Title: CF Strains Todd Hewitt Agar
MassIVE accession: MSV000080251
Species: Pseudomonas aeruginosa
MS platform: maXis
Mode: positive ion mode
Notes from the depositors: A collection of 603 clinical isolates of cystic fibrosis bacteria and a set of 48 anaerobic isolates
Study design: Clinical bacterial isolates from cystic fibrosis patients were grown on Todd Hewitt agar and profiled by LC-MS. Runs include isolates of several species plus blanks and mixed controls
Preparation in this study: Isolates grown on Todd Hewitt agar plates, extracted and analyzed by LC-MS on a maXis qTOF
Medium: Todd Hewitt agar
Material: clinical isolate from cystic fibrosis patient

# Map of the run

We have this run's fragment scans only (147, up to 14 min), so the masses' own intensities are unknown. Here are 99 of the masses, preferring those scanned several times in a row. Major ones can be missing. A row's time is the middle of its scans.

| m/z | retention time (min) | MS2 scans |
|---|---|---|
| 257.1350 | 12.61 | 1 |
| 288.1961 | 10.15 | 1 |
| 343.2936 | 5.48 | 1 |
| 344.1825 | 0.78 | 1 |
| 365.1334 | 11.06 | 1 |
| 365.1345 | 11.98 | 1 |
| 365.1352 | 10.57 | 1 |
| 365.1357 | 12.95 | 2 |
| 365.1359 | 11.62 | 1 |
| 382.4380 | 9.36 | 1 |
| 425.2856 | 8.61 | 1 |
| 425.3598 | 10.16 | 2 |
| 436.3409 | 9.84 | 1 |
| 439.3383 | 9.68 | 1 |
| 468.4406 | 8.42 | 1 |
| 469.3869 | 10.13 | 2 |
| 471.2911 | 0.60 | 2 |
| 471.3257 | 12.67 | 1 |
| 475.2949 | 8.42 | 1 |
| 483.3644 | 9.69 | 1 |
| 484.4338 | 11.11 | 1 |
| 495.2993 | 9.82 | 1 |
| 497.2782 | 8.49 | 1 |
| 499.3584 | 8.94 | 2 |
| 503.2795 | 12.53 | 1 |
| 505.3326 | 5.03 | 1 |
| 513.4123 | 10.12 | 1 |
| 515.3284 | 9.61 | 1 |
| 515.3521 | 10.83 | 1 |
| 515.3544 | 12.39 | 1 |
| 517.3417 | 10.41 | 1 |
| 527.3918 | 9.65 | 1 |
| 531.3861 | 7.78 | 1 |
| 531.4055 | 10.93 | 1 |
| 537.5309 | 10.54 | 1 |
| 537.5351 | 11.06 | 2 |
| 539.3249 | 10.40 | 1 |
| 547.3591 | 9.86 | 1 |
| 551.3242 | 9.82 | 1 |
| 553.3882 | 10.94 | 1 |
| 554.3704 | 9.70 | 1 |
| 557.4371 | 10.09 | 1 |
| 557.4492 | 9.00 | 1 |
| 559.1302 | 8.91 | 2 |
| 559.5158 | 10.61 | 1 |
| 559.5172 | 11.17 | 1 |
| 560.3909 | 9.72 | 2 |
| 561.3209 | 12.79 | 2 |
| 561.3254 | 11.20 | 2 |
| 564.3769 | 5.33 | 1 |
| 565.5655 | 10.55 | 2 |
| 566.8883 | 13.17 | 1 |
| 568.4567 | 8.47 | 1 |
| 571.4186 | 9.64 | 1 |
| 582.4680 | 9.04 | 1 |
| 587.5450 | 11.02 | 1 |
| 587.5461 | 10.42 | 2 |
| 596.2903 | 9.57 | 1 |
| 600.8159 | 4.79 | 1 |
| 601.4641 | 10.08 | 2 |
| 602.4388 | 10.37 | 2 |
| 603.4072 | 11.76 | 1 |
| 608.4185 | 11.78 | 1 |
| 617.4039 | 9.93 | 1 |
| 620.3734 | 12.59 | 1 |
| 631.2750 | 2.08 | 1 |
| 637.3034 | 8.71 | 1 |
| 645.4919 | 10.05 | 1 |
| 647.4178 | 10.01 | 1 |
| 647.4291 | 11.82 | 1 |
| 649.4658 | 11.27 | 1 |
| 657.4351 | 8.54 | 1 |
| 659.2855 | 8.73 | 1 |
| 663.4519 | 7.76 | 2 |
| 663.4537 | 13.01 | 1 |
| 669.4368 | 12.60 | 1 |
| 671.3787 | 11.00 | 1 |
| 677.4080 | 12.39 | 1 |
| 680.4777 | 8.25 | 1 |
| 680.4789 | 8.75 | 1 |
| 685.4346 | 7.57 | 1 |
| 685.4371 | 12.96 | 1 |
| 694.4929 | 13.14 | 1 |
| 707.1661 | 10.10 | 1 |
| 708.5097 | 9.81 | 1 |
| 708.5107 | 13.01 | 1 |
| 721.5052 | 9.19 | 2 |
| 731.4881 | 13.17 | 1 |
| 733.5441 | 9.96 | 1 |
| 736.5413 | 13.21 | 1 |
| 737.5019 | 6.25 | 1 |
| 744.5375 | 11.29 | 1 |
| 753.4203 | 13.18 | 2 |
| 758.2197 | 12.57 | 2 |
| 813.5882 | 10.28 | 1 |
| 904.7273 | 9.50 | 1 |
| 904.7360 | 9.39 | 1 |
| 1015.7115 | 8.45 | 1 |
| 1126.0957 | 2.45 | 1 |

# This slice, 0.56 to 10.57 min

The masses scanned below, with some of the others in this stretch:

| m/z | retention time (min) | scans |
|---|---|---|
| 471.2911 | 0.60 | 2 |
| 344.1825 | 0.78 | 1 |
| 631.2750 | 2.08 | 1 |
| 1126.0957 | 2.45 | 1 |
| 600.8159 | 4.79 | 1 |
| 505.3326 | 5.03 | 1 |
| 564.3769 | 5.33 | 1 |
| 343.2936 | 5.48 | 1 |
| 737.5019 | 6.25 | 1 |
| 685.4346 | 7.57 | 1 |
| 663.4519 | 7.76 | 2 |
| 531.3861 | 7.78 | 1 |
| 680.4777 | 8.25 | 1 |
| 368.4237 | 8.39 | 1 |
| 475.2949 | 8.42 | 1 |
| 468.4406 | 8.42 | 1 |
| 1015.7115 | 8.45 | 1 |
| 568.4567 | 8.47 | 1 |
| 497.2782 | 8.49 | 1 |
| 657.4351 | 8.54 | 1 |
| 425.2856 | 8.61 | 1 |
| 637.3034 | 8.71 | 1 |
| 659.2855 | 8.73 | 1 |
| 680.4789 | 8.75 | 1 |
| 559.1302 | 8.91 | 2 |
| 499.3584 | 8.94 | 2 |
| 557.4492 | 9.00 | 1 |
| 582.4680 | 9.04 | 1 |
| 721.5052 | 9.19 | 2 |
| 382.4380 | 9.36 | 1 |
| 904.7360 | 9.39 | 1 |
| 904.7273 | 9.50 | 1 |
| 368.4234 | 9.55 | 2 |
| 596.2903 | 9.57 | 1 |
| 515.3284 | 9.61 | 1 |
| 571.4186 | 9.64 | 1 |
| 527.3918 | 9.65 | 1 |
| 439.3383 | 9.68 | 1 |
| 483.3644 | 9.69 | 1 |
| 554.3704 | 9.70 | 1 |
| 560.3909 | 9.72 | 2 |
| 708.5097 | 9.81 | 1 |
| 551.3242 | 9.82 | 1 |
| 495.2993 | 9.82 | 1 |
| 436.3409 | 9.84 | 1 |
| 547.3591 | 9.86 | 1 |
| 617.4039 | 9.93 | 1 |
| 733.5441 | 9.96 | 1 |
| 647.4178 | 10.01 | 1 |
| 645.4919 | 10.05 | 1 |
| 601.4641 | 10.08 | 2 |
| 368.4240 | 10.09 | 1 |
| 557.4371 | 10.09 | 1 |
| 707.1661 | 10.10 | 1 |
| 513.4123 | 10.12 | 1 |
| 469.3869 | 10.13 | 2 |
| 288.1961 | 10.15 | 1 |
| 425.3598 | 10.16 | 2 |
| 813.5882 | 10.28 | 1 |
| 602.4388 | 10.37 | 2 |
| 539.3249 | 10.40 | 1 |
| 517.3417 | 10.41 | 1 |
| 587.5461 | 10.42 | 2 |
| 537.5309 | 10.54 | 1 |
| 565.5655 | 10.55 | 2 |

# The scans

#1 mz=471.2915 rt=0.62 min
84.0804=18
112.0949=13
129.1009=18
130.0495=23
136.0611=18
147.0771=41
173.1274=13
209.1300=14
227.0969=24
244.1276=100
Best ion formula, uncertain: C21H39N6O6+. This scan alone may not settle the call.
Peak formulas, by exact mass:
84.0804 C5H10N+
129.1009 C6H13N2O+
130.0495 C5H8NO3+
147.0771 C5H11N2O3+
173.1274 C8H17N2O2+
209.1300 C16H17+
227.0969 C5H15N4O6+
244.1276 C10H18N3O4+
Chance of each structure for C21H38N6O6 [M+H]+:
CC(C)C(NC(=O)C(N)CCCCN)C(=O)N1CCCC1C(=O)NC(CCC(N)=O)C(=O)O (in silico) (0.11)
not listed (0.89)

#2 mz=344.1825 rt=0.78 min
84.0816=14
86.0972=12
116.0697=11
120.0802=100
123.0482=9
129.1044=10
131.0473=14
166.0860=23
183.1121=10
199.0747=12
Best ion formula, uncertain: C18H27NNaO4+.
Peak formulas, by exact mass:
84.0816 C5H10N+
86.0972 C5H12N+
116.0697 C5H10NO2+
120.0802 C8H10N+
131.0473 C7H8NaO+
166.0860 C9H12NO2+

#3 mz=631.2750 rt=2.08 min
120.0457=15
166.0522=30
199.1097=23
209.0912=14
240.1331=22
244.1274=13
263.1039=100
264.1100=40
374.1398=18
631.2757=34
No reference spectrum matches. Formula: undetermined.

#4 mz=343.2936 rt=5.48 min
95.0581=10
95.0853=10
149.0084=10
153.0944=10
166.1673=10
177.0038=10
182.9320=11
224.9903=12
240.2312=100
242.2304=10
Best ion formula, uncertain: C19H39N2O3+.
Peak formulas, by exact mass:
95.0853 C7H11+
240.2312 C15H30NO+

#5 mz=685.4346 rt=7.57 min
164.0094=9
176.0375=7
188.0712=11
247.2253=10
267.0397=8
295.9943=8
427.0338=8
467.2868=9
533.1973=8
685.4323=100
Composition C42H63NaO4P+; not identified further. This ion alone may not settle the call.

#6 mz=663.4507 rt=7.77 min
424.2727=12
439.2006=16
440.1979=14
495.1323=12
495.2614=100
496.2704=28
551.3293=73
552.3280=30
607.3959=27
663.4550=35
[M+H]+ of C42H63O4P; a weak lead is Tris(2,4-di-tert-butylphenyl)phosphate, CC(C)(C)c1ccc(OP(=O)(Oc2ccc(C(C)(C)C)cc2C(C)(C)C)Oc2ccc(C(C)(C)C)cc2C(C)(C)C)c(C(C)(C)C)c1 or something close to it. Class: Organic phosphoric acids and derivatives.
Peak formulas, by exact mass:
439.2006 C26H32O4P+
495.2614 C30H40O4P+
551.3293 C34H48O4P+
663.4550 C42H64O4P+ (precursor)
Chance of each structure for C42H63O4P [M+H]+:
Tris(2,4-di-tert-butylphenyl)phosphate, CC(C)(C)c1ccc(OP(=O)(Oc2ccc(C(C)(C)C)cc2C(C)(C)C)Oc2ccc(C(C)(C)C)cc2C(C)(C)C)c(C(C)(C)C)c1 (0.43)
tris(2,6-ditert-butylphenyl) phosphate, CC(C)(C)c1cccc(C(C)(C)C)c1OP(=O)(Oc1c(C(C)(C)C)cccc1C(C)(C)C)Oc1c(C(C)(C)C)cccc1C(C)(C)C (0.06)
not listed (0.51)

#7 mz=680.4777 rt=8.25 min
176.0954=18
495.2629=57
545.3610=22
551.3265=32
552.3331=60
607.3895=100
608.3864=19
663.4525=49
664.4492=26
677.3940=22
Best ion formula, uncertain: C42H67NO4P+. Class: Organic phosphoric acids and derivatives.
Peak formulas, by exact mass:
495.2629 C30H40O4P+
551.3265 C34H48O4P+
607.3895 C38H56O4P+
608.3864 C37H55NO4P+
663.4525 C42H64O4P+
664.4492 C41H63NO4P+

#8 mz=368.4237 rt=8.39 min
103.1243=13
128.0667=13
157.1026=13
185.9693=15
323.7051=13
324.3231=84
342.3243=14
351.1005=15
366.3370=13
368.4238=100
Best ion formula, uncertain: C25H54N+. This scan alone may not settle the call. Much of the strong signal is not assigned to this ion.

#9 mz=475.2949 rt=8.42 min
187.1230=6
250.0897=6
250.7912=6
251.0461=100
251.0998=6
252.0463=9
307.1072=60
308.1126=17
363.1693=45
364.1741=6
Ion C28H44O4P+, likely [M+H]+ of C28H43O4P; structure open. This scan alone may not settle the call.
Peak formulas, by exact mass:
251.0461 C12H12O4P+
307.1072 C16H20O4P+
363.1693 C20H28O4P+
Chance of each structure for C28H43O4P [M+H]+:
CC(C)(C)CC(C)(C)c1ccc(OP(=O)(O)Oc2ccc(C(C)(C)CC(C)(C)C)cc2)cc1 (0.24)
bis(4-octylphenyl) hydrogen phosphate, CCCCCCCCc1ccc(OP(=O)(O)Oc2ccc(CCCCCCCC)cc2)cc1 (0.03)
bis(2,4-ditert-butylphenyl) hydrogen phosphate, CC(C)(C)c1ccc(OP(=O)(O)Oc2ccc(C(C)(C)C)cc2C(C)(C)C)c(C(C)(C)C)c1 (0.03)
not listed (0.70)

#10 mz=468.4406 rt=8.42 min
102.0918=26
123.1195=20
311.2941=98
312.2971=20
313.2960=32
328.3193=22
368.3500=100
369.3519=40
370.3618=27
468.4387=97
Best ion formula, uncertain: C29H58NO3+.
Peak formulas, by exact mass:
102.0918 C5H12NO+
311.2941 C20H39O2+
328.3193 C20H42NO2+
368.3500 C23H46NO2+
468.4387 C29H58NO3+ (precursor)

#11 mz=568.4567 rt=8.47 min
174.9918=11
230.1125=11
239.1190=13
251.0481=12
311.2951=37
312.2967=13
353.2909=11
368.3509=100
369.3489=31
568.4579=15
Best ion formula, uncertain: C33H62NO6+.
Peak formulas, by exact mass:
311.2951 C20H39O2+
368.3509 C23H46NO2+
568.4579 C33H62NO6+ (precursor)

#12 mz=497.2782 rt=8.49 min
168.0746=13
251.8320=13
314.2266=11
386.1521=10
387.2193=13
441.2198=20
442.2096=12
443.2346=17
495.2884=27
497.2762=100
Appears at about the same time as scan 9, and the two masses fit one molecule, C28H43O4P, as [M+H]+ there and [M+Na]+ here. The ion is then C28H43NaO4P+.

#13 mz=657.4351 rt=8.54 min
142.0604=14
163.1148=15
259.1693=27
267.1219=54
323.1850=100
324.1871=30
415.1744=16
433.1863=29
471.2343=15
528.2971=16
Ion C39H61O8+, likely [M+H]+ of C39H60O8; structure open.
Peak formulas, by exact mass:
259.1693 C17H23O2+
267.1219 C14H19O5+
323.1850 C18H27O5+
415.1744 C23H27O7+
433.1863 C23H29O8+
471.2343 C27H35O7+
Chance of each structure for C39H60O8 [M+H]+:
CC(C)(C)c1cc(CCC(=O)OCC(CO)(CO)COC(=O)CCc2cc(C(C)(C)C)c(O)c(C(C)(C)C)c2)cc(C(C)(C)C)c1O (0.38)
CC(C)(C)c1cc(CCC(=O)OCC(C)(COC(=O)CCc2cc(C(C)(C)C)c(O)c(C(C)(C)C)c2)C(O)O)cc(C(C)(C)C)c1O (0.11)
CC(C)(C)c1cc(CCC(=O)OCOCCCOCOC(=O)CCc2cc(C(C)(C)C)c(O)c(C(C)(C)C)c2)cc(C(C)(C)C)c1O (0.05)
not listed (0.46)

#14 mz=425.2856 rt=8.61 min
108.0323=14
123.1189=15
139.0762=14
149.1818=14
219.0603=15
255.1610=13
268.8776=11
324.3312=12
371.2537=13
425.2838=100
Best ion formula, uncertain: C22H42NaO6+. This scan alone may not settle the call.

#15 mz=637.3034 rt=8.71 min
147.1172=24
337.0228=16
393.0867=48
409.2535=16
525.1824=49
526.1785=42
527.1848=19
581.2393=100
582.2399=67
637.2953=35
Best ion formula, uncertain: C23H46N6NaO13+. This scan alone may not settle the call.
Peak formulas, by exact mass:
147.1172 C11H15+
581.2393 C19H38N6NaO13+
637.2953 C23H46N6NaO13+ (precursor)

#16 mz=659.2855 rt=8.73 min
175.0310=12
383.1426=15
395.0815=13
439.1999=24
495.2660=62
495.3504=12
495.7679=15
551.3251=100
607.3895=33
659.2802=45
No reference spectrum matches. Formula: undetermined.

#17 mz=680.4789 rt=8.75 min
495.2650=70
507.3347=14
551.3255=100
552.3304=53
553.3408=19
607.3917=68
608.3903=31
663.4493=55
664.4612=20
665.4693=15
[M+NH4]+ of C42H63O4P; probably Tris(2,4-di-tert-butylphenyl)phosphate, CC(C)(C)c1ccc(OP(=O)(Oc2ccc(C(C)(C)C)cc2C(C)(C)C)Oc2ccc(C(C)(C)C)cc2C(C)(C)C)c(C(C)(C)C)c1 or a near isomer. Class: Organic phosphoric acids and derivatives.
Peak formulas, by exact mass:
495.2650 C30H40O4P+
551.3255 C34H48O4P+
553.3408 C34H50O4P+
607.3917 C38H56O4P+
663.4493 C42H64O4P+
Chance of each structure for C42H63O4P [M+NH4]+:
Tris(2,4-di-tert-butylphenyl)phosphate, CC(C)(C)c1ccc(OP(=O)(Oc2ccc(C(C)(C)C)cc2C(C)(C)C)Oc2ccc(C(C)(C)C)cc2C(C)(C)C)c(C(C)(C)C)c1 (0.39)
not listed (0.61)

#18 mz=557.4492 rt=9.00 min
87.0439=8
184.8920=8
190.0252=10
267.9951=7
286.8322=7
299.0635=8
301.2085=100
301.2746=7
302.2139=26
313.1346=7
Best ion formula, uncertain: C31H61N2O6+. This scan alone may not settle the call. Much of the strong signal is not assigned to this ion.

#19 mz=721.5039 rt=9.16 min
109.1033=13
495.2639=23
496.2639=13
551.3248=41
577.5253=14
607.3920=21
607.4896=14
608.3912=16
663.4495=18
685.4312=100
Best ion formula, uncertain: C44H70N2O4P+. This ion alone may not settle the call.

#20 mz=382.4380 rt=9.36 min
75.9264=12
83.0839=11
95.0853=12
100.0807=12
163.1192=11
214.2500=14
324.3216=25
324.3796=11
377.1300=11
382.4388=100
Best ion formula, uncertain: C26H56N+. This scan alone may not settle the call. Much of the strong signal is not assigned to this ion.

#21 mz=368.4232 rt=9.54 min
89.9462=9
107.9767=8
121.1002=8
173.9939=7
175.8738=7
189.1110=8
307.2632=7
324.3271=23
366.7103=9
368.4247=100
Best ion formula, uncertain: C25H54N+. This scan alone may not settle the call.

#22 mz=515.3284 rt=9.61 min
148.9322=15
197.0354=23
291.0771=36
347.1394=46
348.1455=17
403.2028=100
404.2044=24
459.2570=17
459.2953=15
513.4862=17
Best ion formula, uncertain: C31H48O4P+. This scan alone may not settle the call. Much of the strong signal is not assigned to this ion.

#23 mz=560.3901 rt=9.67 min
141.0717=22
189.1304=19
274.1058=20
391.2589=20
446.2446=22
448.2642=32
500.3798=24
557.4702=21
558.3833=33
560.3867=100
Best ion formula, uncertain: C31H55NNaO6+. This scan alone may not settle the call.

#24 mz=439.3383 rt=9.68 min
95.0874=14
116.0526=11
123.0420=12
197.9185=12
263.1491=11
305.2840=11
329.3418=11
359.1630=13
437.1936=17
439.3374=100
Best ion formula, uncertain: C24H48NaO5+. This ion alone may not settle the call.

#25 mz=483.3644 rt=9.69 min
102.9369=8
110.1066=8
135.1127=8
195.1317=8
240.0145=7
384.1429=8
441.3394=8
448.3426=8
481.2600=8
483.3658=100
Best ion formula, uncertain: C26H52NaO6+. This ion alone may not settle the call.

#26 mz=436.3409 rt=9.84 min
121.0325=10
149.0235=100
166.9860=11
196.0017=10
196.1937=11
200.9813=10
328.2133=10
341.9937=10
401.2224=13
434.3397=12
Best ion formula, uncertain: C26H46NO4+. Class: Benzene and substituted derivatives. This scan alone may not settle the call.
Peak formulas, by exact mass:
149.0235 C8H5O3+
Chance of each structure for C26H42O4 [M+NH4]+:
Diisononyl phthalate, CC(C)CCCCCCOC(=O)c1ccccc1C(=O)OCCCCCCC(C)C (0.20)
Octyl decyl phthalate, CCCCCCCCCCOC(=O)c1ccccc1C(=O)OCCCCCCCC (0.06)
Dinonyl phthalate, CCCCCCCCCOC(=O)c1ccccc1C(=O)OCCCCCCCCC (0.06)
bis(2-ethylheptyl) benzene-1,2-dicarboxylate, CCCCCC(CC)COC(=O)c1ccccc1C(=O)OCC(CC)CCCCC (0.05)
2-(16-methylheptadecan-7-yloxycarbonyl)benzoic acid, CCCCCCC(CCCCCCCCC(C)C)OC(=O)c1ccccc1C(=O)O (0.03)
not listed (0.60)

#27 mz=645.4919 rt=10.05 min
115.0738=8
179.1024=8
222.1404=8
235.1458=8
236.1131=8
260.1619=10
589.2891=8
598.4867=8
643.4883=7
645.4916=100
Best ion formula, uncertain: C34H70NaO9+. This ion alone may not settle the call.

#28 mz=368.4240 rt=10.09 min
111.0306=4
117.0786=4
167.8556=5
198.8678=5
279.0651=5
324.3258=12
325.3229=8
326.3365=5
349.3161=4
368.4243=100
Best ion formula, uncertain: C25H54N+. This scan alone may not settle the call.

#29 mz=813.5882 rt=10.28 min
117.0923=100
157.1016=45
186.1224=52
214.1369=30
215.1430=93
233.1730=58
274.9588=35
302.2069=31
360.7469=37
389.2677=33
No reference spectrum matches. Formula: undetermined. Small ions: 157.1016 C12H13+.

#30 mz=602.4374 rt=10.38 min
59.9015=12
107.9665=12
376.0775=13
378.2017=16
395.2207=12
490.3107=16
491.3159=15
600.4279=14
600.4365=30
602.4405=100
Best ion formula, uncertain: C34H61NNaO6+. This scan alone may not settle the call.

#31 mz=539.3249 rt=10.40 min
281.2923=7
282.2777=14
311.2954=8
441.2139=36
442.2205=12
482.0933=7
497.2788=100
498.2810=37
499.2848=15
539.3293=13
Ion C31H49NaO4P+, likely [M+Na]+ of C31H49O4P; structure open. Class: Organic phosphoric acids and derivatives. This ion alone may not settle the call.
Peak formulas, by exact mass:
441.2139 C24H35NaO4P+
497.2788 C28H43NaO4P+
539.3293 C31H49NaO4P+ (precursor)

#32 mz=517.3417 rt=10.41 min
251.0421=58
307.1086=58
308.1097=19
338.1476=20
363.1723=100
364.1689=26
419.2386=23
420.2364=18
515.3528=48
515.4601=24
Appears at about the same time as scan 31, and together they fit one molecule, C31H49O4P, as [M+Na]+ there and [M+H]+ here. That would make the ion C31H50O4P+.

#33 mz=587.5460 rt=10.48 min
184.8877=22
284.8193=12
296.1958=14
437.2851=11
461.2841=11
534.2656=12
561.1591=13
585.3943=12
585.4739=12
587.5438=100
Best ion formula, uncertain: C36H72N2NaO2+. This ion alone may not settle the call. Much of the strong signal is not assigned to this ion.

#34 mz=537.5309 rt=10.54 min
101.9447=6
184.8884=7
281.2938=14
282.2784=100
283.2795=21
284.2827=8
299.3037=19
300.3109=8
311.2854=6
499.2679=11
Ion C34H69N2O2+, likely [M+H]+ of C34H68N2O2; structure open. This scan alone may not settle the call.
Peak formulas, by exact mass:
281.2938 C18H37N2+
282.2784 C18H36NO+
299.3037 C18H39N2O+
Chance of each structure for C34H68N2O2 [M+H]+:
N-[2-(hexadecanoylamino)ethyl]hexadecanamide, CCCCCCCCCCCCCCCC(=O)NCCNC(=O)CCCCCCCCCCCCCCC (0.21)
2-hexyl-N-[2-(2-hexyldecanoylamino)ethyl]decanamide, CCCCCCCCC(CCCCCC)C(=O)NCCNC(=O)C(CCCCCC)CCCCCCCC (0.03)
not listed (0.76)

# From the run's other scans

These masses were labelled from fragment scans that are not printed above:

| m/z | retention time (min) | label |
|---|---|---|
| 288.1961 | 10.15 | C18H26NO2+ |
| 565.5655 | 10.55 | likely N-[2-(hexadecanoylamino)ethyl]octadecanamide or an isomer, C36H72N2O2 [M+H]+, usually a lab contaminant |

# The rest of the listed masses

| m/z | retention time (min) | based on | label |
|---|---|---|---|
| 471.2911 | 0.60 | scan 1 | tentatively C21H39N6O6+ |
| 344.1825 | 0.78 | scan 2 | tentatively C18H27NNaO4+ |
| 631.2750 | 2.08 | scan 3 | unknown |
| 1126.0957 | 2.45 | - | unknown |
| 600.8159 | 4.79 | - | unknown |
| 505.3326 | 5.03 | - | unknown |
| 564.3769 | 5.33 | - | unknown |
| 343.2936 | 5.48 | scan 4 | tentatively C19H39N2O3+ |
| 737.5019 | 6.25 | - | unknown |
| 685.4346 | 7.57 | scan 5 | probably C42H63NaO4P+ |
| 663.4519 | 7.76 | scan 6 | tentatively Tris(2,4-di-tert-butylphenyl)phosphate or an isomer, C42H63O4P [M+H]+, usually a lab contaminant |
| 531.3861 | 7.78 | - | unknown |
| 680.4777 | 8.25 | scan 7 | tentatively C42H67NO4P+ |
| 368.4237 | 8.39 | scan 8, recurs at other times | tentatively C25H54N+ (the spectrum may be mixed) (perhaps background, or a peak's tail) |
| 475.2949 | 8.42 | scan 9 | probably C28H43O4P [M+H]+ |
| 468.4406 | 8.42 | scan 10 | tentatively C29H58NO3+ |
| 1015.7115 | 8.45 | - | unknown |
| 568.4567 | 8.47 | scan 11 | tentatively C33H62NO6+ |
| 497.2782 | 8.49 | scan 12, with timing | probably [M+Na]+ of the molecule that gives 475.2949 (C28H43O4P) |
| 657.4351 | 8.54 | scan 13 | probably C39H60O8 [M+H]+ |
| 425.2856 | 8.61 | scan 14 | tentatively C22H42NaO6+ |
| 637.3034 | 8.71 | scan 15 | tentatively C23H46N6NaO13+ |
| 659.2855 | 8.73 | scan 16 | unknown |
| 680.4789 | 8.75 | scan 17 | likely Tris(2,4-di-tert-butylphenyl)phosphate or an isomer, C42H63O4P [M+NH4]+, usually a lab contaminant |
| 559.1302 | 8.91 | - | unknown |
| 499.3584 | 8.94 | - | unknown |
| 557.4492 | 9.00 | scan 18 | tentatively C31H61N2O6+ (the spectrum may be mixed) |
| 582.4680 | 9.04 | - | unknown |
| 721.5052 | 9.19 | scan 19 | tentatively C44H70N2O4P+ |
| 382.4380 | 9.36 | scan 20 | tentatively C26H56N+ (the spectrum may be mixed) |
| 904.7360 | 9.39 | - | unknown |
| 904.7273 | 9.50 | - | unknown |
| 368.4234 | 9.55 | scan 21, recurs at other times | tentatively C25H54N+ (perhaps background, or a peak's tail) |
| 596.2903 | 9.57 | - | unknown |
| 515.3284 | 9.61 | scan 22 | tentatively C31H48O4P+ (the spectrum may be mixed) |
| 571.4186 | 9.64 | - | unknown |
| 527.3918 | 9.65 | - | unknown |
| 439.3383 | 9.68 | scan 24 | tentatively C24H48NaO5+ |
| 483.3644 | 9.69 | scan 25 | tentatively C26H52NaO6+ |
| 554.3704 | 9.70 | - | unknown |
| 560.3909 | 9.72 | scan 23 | tentatively C31H55NNaO6+ |
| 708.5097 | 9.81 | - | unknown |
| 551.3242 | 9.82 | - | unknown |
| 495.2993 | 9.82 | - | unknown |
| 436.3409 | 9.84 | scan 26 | tentatively C26H46NO4+ |
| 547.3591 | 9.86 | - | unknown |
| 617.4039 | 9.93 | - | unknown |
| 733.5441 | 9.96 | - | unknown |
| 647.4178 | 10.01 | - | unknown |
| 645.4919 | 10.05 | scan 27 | tentatively C34H70NaO9+, in a PEG-type series, so probably a contaminant |
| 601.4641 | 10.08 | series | probably a PEG-type polymer or detergent, one of a series 44.026 Da apart in neutral mass |
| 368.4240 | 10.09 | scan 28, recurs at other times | tentatively C25H54N+ (perhaps background, or a peak's tail) |
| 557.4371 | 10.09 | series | probably a PEG-type polymer or detergent, one of a series 44.026 Da apart in neutral mass |
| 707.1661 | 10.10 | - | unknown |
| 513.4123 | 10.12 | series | probably a PEG-type polymer or detergent, one of a series 44.026 Da apart in neutral mass |
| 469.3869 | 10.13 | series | probably a PEG-type polymer or detergent, one of a series 44.026 Da apart in neutral mass |
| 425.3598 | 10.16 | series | probably a PEG-type polymer or detergent, one of a series 44.026 Da apart in neutral mass |
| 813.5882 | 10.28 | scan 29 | unknown |
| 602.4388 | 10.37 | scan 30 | tentatively C34H61NNaO6+ |
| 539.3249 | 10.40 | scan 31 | probably C31H49O4P [M+Na]+ |
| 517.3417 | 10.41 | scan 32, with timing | probably [M+H]+ of the molecule that gives 539.3249 (C31H49O4P) |
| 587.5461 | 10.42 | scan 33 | tentatively C36H72N2NaO2+ (the spectrum may be mixed) |
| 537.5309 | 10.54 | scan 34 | probably C34H68N2O2 [M+H]+ |

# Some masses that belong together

- At 8.42 min, 2 masses probably come from one molecule, C28H43O4P: 475.2949 [M+H]+ and 497.2782 [M+Na]+.
- At 10.40 min, 2 masses probably come from one molecule, C31H49O4P: 539.3249 [M+Na]+ and 517.3417 [M+H]+.